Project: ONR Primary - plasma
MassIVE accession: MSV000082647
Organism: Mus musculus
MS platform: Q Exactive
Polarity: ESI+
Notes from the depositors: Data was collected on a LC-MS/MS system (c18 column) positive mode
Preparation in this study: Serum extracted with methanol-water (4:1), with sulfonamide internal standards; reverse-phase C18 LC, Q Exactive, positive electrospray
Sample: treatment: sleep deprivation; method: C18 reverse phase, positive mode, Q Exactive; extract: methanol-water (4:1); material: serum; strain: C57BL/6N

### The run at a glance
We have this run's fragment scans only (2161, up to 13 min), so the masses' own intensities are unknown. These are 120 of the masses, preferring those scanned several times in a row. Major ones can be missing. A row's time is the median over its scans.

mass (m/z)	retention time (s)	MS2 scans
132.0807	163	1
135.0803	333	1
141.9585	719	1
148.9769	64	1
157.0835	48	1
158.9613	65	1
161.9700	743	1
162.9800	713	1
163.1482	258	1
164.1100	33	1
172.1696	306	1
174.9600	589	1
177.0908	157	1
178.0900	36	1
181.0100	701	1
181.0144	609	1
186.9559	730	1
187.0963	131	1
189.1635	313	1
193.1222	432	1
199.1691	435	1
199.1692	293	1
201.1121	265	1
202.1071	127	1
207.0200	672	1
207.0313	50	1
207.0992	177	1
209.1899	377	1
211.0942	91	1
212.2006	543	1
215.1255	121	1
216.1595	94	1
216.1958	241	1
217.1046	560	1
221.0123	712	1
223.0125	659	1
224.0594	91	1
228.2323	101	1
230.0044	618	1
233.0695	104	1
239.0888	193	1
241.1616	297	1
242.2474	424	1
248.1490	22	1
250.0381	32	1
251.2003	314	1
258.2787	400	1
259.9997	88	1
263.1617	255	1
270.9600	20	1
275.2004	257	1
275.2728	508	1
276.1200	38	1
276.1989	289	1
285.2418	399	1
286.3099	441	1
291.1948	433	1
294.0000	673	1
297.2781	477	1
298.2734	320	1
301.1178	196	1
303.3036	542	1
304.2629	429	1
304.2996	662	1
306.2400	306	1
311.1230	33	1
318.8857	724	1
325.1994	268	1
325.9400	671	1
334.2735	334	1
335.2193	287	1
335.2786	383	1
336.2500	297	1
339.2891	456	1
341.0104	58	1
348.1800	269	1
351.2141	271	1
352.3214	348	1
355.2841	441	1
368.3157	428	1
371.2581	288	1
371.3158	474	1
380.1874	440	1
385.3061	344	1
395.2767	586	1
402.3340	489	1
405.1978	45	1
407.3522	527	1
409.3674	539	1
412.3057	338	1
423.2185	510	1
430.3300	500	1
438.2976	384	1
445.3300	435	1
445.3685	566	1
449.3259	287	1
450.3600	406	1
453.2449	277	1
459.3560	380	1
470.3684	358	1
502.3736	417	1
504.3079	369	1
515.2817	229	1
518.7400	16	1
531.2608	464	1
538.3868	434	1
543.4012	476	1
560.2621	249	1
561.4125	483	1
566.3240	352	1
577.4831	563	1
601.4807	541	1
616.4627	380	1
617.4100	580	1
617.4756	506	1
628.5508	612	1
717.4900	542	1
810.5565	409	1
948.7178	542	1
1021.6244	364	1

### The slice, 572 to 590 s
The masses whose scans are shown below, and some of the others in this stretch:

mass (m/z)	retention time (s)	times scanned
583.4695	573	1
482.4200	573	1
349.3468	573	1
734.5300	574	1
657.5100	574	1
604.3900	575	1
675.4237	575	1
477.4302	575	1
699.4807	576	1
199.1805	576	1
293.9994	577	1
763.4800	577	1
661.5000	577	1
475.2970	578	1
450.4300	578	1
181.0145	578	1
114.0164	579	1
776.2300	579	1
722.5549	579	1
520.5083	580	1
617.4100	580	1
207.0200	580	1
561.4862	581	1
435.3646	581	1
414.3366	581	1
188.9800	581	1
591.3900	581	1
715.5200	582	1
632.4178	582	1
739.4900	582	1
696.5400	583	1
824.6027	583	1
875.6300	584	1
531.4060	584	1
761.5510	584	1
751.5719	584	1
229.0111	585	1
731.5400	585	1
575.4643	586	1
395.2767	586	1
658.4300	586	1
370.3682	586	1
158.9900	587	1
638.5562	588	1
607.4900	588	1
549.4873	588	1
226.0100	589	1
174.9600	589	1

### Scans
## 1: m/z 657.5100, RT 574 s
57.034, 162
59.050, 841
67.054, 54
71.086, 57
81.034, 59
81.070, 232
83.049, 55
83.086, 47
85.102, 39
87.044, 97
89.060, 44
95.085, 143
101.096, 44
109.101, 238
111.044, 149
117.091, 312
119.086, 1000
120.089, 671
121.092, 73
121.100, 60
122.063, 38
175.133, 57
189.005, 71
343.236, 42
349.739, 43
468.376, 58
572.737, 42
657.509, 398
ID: Low-mass fragments fit 119.086 C9H11+, 117.091 C6H13O2+, 111.044 C6H7O2+, 109.101 C8H13+, 95.085 C7H11+, 87.044 C4H7O2+, 83.049 C5H7O+, 81.070 C6H9+, 81.034 C5H5O+, 71.086 C5H11+, 67.054 C5H7+, 59.050 C3H7O+, 57.034 C3H5O+.

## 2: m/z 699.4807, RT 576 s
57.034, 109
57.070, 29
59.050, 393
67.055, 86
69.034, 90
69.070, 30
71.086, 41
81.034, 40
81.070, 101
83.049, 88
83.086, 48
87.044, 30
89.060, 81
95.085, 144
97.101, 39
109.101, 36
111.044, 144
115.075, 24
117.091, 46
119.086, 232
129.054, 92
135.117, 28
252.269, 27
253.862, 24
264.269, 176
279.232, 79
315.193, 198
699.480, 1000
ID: Low-mass fragments fit 135.117 C10H15+, 129.054 C6H9O3+, 119.086 C9H11+, 117.091 C6H13O2+, 115.075 C6H11O2+, 111.044 C6H7O2+, 109.101 C8H13+, 97.101 C7H13+, 95.085 C7H11+, 89.060 C4H9O2+, 87.044 C4H7O2+, 83.086 C6H11+, 83.049 C5H7O+, 81.070 C6H9+, 81.034 C5H5O+, 71.086 C5H11+, 69.070 C5H9+, 69.034 C4H5O+, 67.055 C5H7+, 59.050 C3H7O+, 57.070 C4H9+, 57.034 C3H5O+.

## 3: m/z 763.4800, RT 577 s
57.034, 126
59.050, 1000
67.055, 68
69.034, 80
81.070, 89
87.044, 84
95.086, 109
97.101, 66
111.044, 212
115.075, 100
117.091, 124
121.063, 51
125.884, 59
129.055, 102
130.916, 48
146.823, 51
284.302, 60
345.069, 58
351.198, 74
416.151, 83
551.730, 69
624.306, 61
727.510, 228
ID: Low-mass fragments fit 129.055 C6H9O3+, 117.091 C6H13O2+, 115.075 C6H11O2+, 111.044 C6H7O2+, 97.101 C7H13+, 95.086 C7H11+, 87.044 C4H7O2+, 81.070 C6H9+, 69.034 C4H5O+, 67.055 C5H7+, 59.050 C3H7O+, 57.034 C3H5O+.

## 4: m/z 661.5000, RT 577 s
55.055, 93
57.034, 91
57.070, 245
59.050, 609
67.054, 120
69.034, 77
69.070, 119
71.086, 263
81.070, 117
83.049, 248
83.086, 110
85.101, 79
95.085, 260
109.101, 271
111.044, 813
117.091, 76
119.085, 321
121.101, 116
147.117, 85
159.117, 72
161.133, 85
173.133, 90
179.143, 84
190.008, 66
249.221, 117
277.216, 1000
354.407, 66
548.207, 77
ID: Low-mass fragments fit 161.133 C12H17+, 159.117 C12H15+, 147.117 C11H15+, 121.101 C9H13+, 119.085 C9H11+, 117.091 C6H13O2+, 111.044 C6H7O2+, 109.101 C8H13+, 95.085 C7H11+, 85.101 C6H13+, 83.086 C6H11+, 83.049 C5H7O+, 81.070 C6H9+, 71.086 C5H11+, 69.070 C5H9+, 69.034 C4H5O+, 67.054 C5H7+, 59.050 C3H7O+, 57.070 C4H9+, 57.034 C3H5O+, 55.055 C4H7+. Ranked ion formulas (unconfirmed): C35H69N2O9+, score 0.35.

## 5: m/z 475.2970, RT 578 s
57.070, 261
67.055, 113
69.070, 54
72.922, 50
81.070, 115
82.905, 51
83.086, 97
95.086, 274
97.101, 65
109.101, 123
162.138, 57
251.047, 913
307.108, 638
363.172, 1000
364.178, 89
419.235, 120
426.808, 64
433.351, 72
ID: Tentatively bis(2,4-ditert-butylphenyl) hydrogen phosphate, CC(C)(C)c1ccc(OP(=O)(O)Oc2ccc(C(C)(C)C)cc2C(C)(C)C)c(C(C)(C)C)c1 (C28H43O4P, [M+H]+). Likely class: Organic phosphoric acids and derivatives.
Fragment ions:
  57.070: C4H9+
  67.055: C5H7+
  69.070: C5H9+
  81.070: C6H9+
  83.086: C6H11+
  95.086: C7H11+
  97.101: C7H13+
  109.101: C8H13+
  251.047: C12H12O4P+
  363.172: C20H28O4P+
  419.235: C24H36O4P+
Possible structures for C28H43O4P [M+H]+ (probability):
  bis(2,4-ditert-butylphenyl) hydrogen phosphate, CC(C)(C)c1ccc(OP(=O)(O)Oc2ccc(C(C)(C)C)cc2C(C)(C)C)c(C(C)(C)C)c1, p=0.55
  something else, p=0.45

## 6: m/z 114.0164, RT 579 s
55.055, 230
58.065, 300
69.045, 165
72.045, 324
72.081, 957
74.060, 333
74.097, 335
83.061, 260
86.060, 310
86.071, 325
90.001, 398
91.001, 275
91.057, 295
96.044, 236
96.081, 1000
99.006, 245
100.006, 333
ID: No confident match or formula.

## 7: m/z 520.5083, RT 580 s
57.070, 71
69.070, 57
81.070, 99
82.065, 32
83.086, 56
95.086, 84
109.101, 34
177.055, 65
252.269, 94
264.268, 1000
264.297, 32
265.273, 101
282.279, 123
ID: Cer 18:1;O2/16:0, C34H67NO3, [M+H-H2O]+; ceramide by its class-specific fragments.
Fragment ions:
  57.070: C4H9+
  69.070: C5H9+
  81.070: C6H9+
  83.086: C6H11+
  95.086: C7H11+
  252.269: C17H34N+
  264.268: C18H34N+
  282.279: C18H36NO+

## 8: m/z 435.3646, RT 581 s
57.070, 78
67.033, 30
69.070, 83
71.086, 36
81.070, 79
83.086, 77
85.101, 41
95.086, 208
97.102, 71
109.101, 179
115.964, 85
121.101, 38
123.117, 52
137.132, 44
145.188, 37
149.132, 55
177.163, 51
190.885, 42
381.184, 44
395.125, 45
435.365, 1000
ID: Low-mass fragments fit 149.132 C11H17+, 137.132 C10H17+, 123.117 C9H15+, 121.101 C9H13+, 109.101 C8H13+, 97.102 C7H13+, 95.086 C7H11+, 85.101 C6H13+, 83.086 C6H11+, 81.070 C6H9+, 71.086 C5H11+, 69.070 C5H9+, 57.070 C4H9+.

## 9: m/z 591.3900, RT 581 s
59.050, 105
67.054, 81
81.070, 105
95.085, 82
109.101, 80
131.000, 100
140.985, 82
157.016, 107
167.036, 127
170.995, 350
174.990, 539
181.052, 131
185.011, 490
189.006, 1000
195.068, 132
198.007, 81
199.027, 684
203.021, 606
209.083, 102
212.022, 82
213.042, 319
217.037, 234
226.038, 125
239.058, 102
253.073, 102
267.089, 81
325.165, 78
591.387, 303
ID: Low-mass fragments fit 109.101 C8H13+, 95.085 C7H11+, 81.070 C6H9+, 67.054 C5H7+, 59.050 C3H7O+.

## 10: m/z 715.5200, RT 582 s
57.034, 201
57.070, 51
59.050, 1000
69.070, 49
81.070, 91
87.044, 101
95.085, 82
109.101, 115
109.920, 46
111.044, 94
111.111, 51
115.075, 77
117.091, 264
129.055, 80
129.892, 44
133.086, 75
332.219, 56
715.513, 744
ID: Ranked ion formulas (unconfirmed): C36H75O13+, score 0.83. If right, neutral C36H74O13, [M+H]+. Under C36H75O13+: assigned product ions: 133.086 C6H13O3+, 129.055 C6H9O3+, 117.091 C6H13O2+, 115.075 C6H11O2+, 111.044 C6H7O2+, 109.101 C8H13+, 95.085 C7H11+, 87.044 C4H7O2+, 81.070 C6H9+, 69.070 C5H9+, 59.050 C3H7O+, 57.070 C4H9+, 57.034 C3H5O+.

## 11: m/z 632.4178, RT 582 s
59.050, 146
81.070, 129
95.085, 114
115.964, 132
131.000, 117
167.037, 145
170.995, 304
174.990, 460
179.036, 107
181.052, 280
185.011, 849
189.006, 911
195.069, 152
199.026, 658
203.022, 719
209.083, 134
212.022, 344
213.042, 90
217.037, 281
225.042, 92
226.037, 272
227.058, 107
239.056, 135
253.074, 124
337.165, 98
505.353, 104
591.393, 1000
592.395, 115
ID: Low-mass fragments fit 95.085 C7H11+, 81.070 C6H9+, 59.050 C3H7O+.

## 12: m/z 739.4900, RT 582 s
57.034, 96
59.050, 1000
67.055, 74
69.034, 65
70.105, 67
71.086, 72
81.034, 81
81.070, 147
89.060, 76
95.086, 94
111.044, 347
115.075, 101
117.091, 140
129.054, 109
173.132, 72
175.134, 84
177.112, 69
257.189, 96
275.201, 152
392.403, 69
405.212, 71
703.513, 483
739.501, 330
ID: Neutral losses: HCl to 703.513. Low-mass fragments fit 117.091 C6H13O2+, 115.075 C6H11O2+, 111.044 C6H7O2+, 95.086 C7H11+, 89.060 C4H9O2+, 81.070 C6H9+, 81.034 C5H5O+, 71.086 C5H11+, 69.034 C4H5O+, 67.055 C5H7+, 59.050 C3H7O+, 57.034 C3H5O+.

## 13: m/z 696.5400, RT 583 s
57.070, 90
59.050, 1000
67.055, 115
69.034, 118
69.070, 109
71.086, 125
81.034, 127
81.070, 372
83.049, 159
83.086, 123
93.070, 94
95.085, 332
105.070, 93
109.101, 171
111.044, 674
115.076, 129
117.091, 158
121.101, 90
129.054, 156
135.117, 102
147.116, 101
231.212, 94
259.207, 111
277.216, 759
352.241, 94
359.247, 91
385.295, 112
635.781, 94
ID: Ranked ion formulas (unconfirmed): C40H74NO8+, score 0.88. If right, neutral C40H73NO8, [M+H]+. Under C40H74NO8+: peaks explained: 385.295 C22H41O5+, 277.216 C18H29O2+, 259.207 C18H27O+, 147.116 C11H15+, 135.117 C10H15+, 129.054 C6H9O3+, 121.101 C9H13+, 117.091 C6H13O2+, 115.076 C6H11O2+, 111.044 C6H7O2+, 109.101 C8H13+, 105.070 C8H9+, 95.085 C7H11+, 93.070 C7H9+, 83.086 C6H11+, 83.049 C5H7O+, 81.070 C6H9+, 81.034 C5H5O+, 71.086 C5H11+, 69.070 C5H9+, 69.034 C4H5O+, 67.055 C5H7+, 59.050 C3H7O+, 57.070 C4H9+.

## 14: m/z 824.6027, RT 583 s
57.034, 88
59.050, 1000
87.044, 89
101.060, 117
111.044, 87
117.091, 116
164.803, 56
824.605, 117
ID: Low-mass fragments fit 117.091 C6H13O2+, 111.044 C6H7O2+, 101.060 C5H9O2+, 87.044 C4H7O2+, 59.050 C3H7O+, 57.034 C3H5O+.

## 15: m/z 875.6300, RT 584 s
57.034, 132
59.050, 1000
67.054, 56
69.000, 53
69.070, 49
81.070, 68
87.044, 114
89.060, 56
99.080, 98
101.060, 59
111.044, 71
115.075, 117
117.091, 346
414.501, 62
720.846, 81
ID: Low-mass fragments fit 117.091 C6H13O2+, 115.075 C6H11O2+, 111.044 C6H7O2+, 101.060 C5H9O2+, 99.080 C6H11O+, 89.060 C4H9O2+, 87.044 C4H7O2+, 81.070 C6H9+, 67.054 C5H7+, 59.050 C3H7O+, 57.034 C3H5O+.

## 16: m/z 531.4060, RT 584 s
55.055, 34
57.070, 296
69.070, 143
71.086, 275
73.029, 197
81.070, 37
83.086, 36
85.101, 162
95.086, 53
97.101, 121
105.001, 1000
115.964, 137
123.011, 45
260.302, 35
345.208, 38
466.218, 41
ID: Likely CCCCCCCCCCCCOC(=O)CCSCCC(=O)OCCCCCCC(O)CCCCC or a close isomer (C30H58O5S, [M+H]+). Likely class: Carboxylic acids and derivatives.
Fragment ions:
  57.070: C4H9+
  69.070: C5H9+
  71.086: C5H11+
  73.029: C3H5O2+
  85.101: C6H13+
  95.086: C7H11+
  97.101: C7H13+
  105.001: C3H5O2S+
  123.011: C3H7O3S+

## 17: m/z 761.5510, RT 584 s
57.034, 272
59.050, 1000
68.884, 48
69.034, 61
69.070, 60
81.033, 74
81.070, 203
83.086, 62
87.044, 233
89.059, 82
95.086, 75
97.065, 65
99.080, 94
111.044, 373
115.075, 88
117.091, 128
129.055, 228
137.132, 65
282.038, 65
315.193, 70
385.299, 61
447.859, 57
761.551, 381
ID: Low-mass fragments fit 137.132 C10H17+, 129.055 C6H9O3+, 117.091 C6H13O2+, 115.075 C6H11O2+, 111.044 C6H7O2+, 99.080 C6H11O+, 97.065 C6H9O+, 95.086 C7H11+, 89.059 C4H9O2+, 87.044 C4H7O2+, 83.086 C6H11+, 81.070 C6H9+, 81.033 C5H5O+, 69.070 C5H9+, 69.034 C4H5O+, 59.050 C3H7O+, 57.034 C3H5O+.

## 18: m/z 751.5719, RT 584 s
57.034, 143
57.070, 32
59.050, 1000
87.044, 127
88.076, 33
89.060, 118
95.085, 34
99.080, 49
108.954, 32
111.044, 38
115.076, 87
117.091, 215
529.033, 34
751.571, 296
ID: Ranked ion formulas (unconfirmed): C44H79O9+, score 0.86. If right, neutral C44H78O9, [M+H]+. Under C44H79O9+: peaks explained: 117.091 C6H13O2+, 115.076 C6H11O2+, 99.080 C6H11O+, 87.044 C4H7O2+, 59.050 C3H7O+, 57.034 C3H5O+.

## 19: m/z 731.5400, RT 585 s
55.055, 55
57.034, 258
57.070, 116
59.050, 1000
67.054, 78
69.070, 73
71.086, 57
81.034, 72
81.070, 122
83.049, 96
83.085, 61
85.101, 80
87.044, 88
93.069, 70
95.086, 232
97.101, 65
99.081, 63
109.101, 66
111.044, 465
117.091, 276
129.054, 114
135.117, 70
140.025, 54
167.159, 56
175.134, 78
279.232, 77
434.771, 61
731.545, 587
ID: Tentative composition C42H76NaO8+. This ion alone may not settle the call.
Fragment ions:
  55.055: C4H7+
  57.034: C3H5O+
  57.070: C4H9+
  59.050: C3H7O+
  67.054: C5H7+
  69.070: C5H9+
  71.086: C5H11+
  81.034: C5H5O+
  81.070: C6H9+
  83.049: C5H7O+
  83.085: C6H11+
  85.101: C6H13+
  87.044: C4H7O2+
  93.069: C7H9+
  95.086: C7H11+
  97.101: C7H13+
  99.081: C6H11O+
  109.101: C8H13+
  111.044: C6H7O2+
  117.091: C6H13O2+
  129.054: C6H9O3+
  135.117: C10H15+
  175.134: C9H19O3+
  279.232: C18H31O2+
  731.545: C42H76NaO8+ precursor

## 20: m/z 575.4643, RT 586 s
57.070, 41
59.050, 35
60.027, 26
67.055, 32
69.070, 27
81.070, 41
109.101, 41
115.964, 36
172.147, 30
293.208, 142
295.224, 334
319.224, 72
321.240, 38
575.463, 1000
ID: Tentative composition C34H64NaO5+. This ion alone may not settle the call.
Fragment ions:
  57.070: C4H9+
  59.050: C3H7O+
  67.055: C5H7+
  69.070: C5H9+
  81.070: C6H9+
  109.101: C8H13+
  293.208: C16H30NaO3+
  295.224: C16H32NaO3+
  319.224: C18H32NaO3+
  321.240: C18H34NaO3+
  575.463: C34H64NaO5+ precursor

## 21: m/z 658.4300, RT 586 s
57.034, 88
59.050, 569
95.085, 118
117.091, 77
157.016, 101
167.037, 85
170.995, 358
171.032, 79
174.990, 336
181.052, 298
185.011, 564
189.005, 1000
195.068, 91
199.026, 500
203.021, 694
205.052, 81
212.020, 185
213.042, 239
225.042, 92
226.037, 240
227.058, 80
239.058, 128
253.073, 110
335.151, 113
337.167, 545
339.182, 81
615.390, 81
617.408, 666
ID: Low-mass fragments fit 117.091 C6H13O2+, 95.085 C7H11+, 59.050 C3H7O+, 57.034 C3H5O+.

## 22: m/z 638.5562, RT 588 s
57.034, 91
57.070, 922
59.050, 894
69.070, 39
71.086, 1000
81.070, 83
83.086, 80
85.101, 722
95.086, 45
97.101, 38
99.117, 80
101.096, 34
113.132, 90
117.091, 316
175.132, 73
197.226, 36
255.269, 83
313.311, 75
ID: Likely formula C35H72O8 ([M+NH4]+, ion C35H76NO8+). Likely class: Organooxygen compounds.
Fragment ions:
  57.034: C3H5O+
  57.070: C4H9+
  59.050: C3H7O+
  71.086: C5H11+
  81.070: C6H9+
  83.086: C6H11+
  85.101: C6H13+
  95.086: C7H11+
  99.117: C7H15+
  113.132: C8H17+
  117.091: C6H13O2+
  175.132: C9H19O3+
  255.269: C17H35O+
Possible structures for C35H72O8 [M+NH4]+ (probability):
  CCCCCCCCCCCCCCOCC(C)OCC(C)OCC(C)OCC(C)OCC(C)OCC(C)OCC(C)O (in silico), p=0.16
  something else, p=0.84

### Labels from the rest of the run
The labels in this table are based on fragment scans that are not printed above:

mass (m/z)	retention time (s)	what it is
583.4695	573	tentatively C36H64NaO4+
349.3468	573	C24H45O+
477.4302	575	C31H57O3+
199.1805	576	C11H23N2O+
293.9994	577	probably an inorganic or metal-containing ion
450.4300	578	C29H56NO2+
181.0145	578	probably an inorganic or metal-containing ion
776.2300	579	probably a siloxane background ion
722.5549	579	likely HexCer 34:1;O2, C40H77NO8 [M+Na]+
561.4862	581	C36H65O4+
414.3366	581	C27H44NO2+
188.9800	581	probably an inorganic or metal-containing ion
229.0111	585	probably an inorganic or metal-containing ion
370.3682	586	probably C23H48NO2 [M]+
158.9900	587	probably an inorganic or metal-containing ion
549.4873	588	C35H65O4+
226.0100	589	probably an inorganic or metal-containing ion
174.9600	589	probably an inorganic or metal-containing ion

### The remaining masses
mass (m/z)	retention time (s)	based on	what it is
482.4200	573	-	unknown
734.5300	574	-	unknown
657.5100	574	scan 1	unknown
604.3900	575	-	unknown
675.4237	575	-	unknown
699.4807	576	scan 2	unknown
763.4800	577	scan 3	unknown
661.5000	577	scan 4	unknown
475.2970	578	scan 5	tentatively bis(2,4-ditert-butylphenyl) hydrogen phosphate, C28H43O4P [M+H]+, usually a lab contaminant
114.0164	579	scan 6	unknown
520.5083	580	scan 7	Cer 18:1;O2/16:0, C34H67NO3 [M+H-H2O]+
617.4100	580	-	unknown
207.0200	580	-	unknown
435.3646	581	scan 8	unknown
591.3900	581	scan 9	unknown
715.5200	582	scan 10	unknown
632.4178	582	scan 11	unknown
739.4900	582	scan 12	unknown
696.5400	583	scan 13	unknown
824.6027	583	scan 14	unknown
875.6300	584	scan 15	unknown
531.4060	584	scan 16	likely CCCCCCCCCCCCOC(=O)CCSCCC(=O)OCCCCCCC(O)CCCCC or an isomer, C30H58O5S [M+H]+, usually a lab contaminant
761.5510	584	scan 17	unknown
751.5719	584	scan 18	unknown
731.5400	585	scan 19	tentatively C42H76NaO8+
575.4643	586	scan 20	tentatively C34H64NaO5+
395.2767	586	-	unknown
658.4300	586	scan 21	unknown
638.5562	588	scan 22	probably C35H72O8 [M+NH4]+
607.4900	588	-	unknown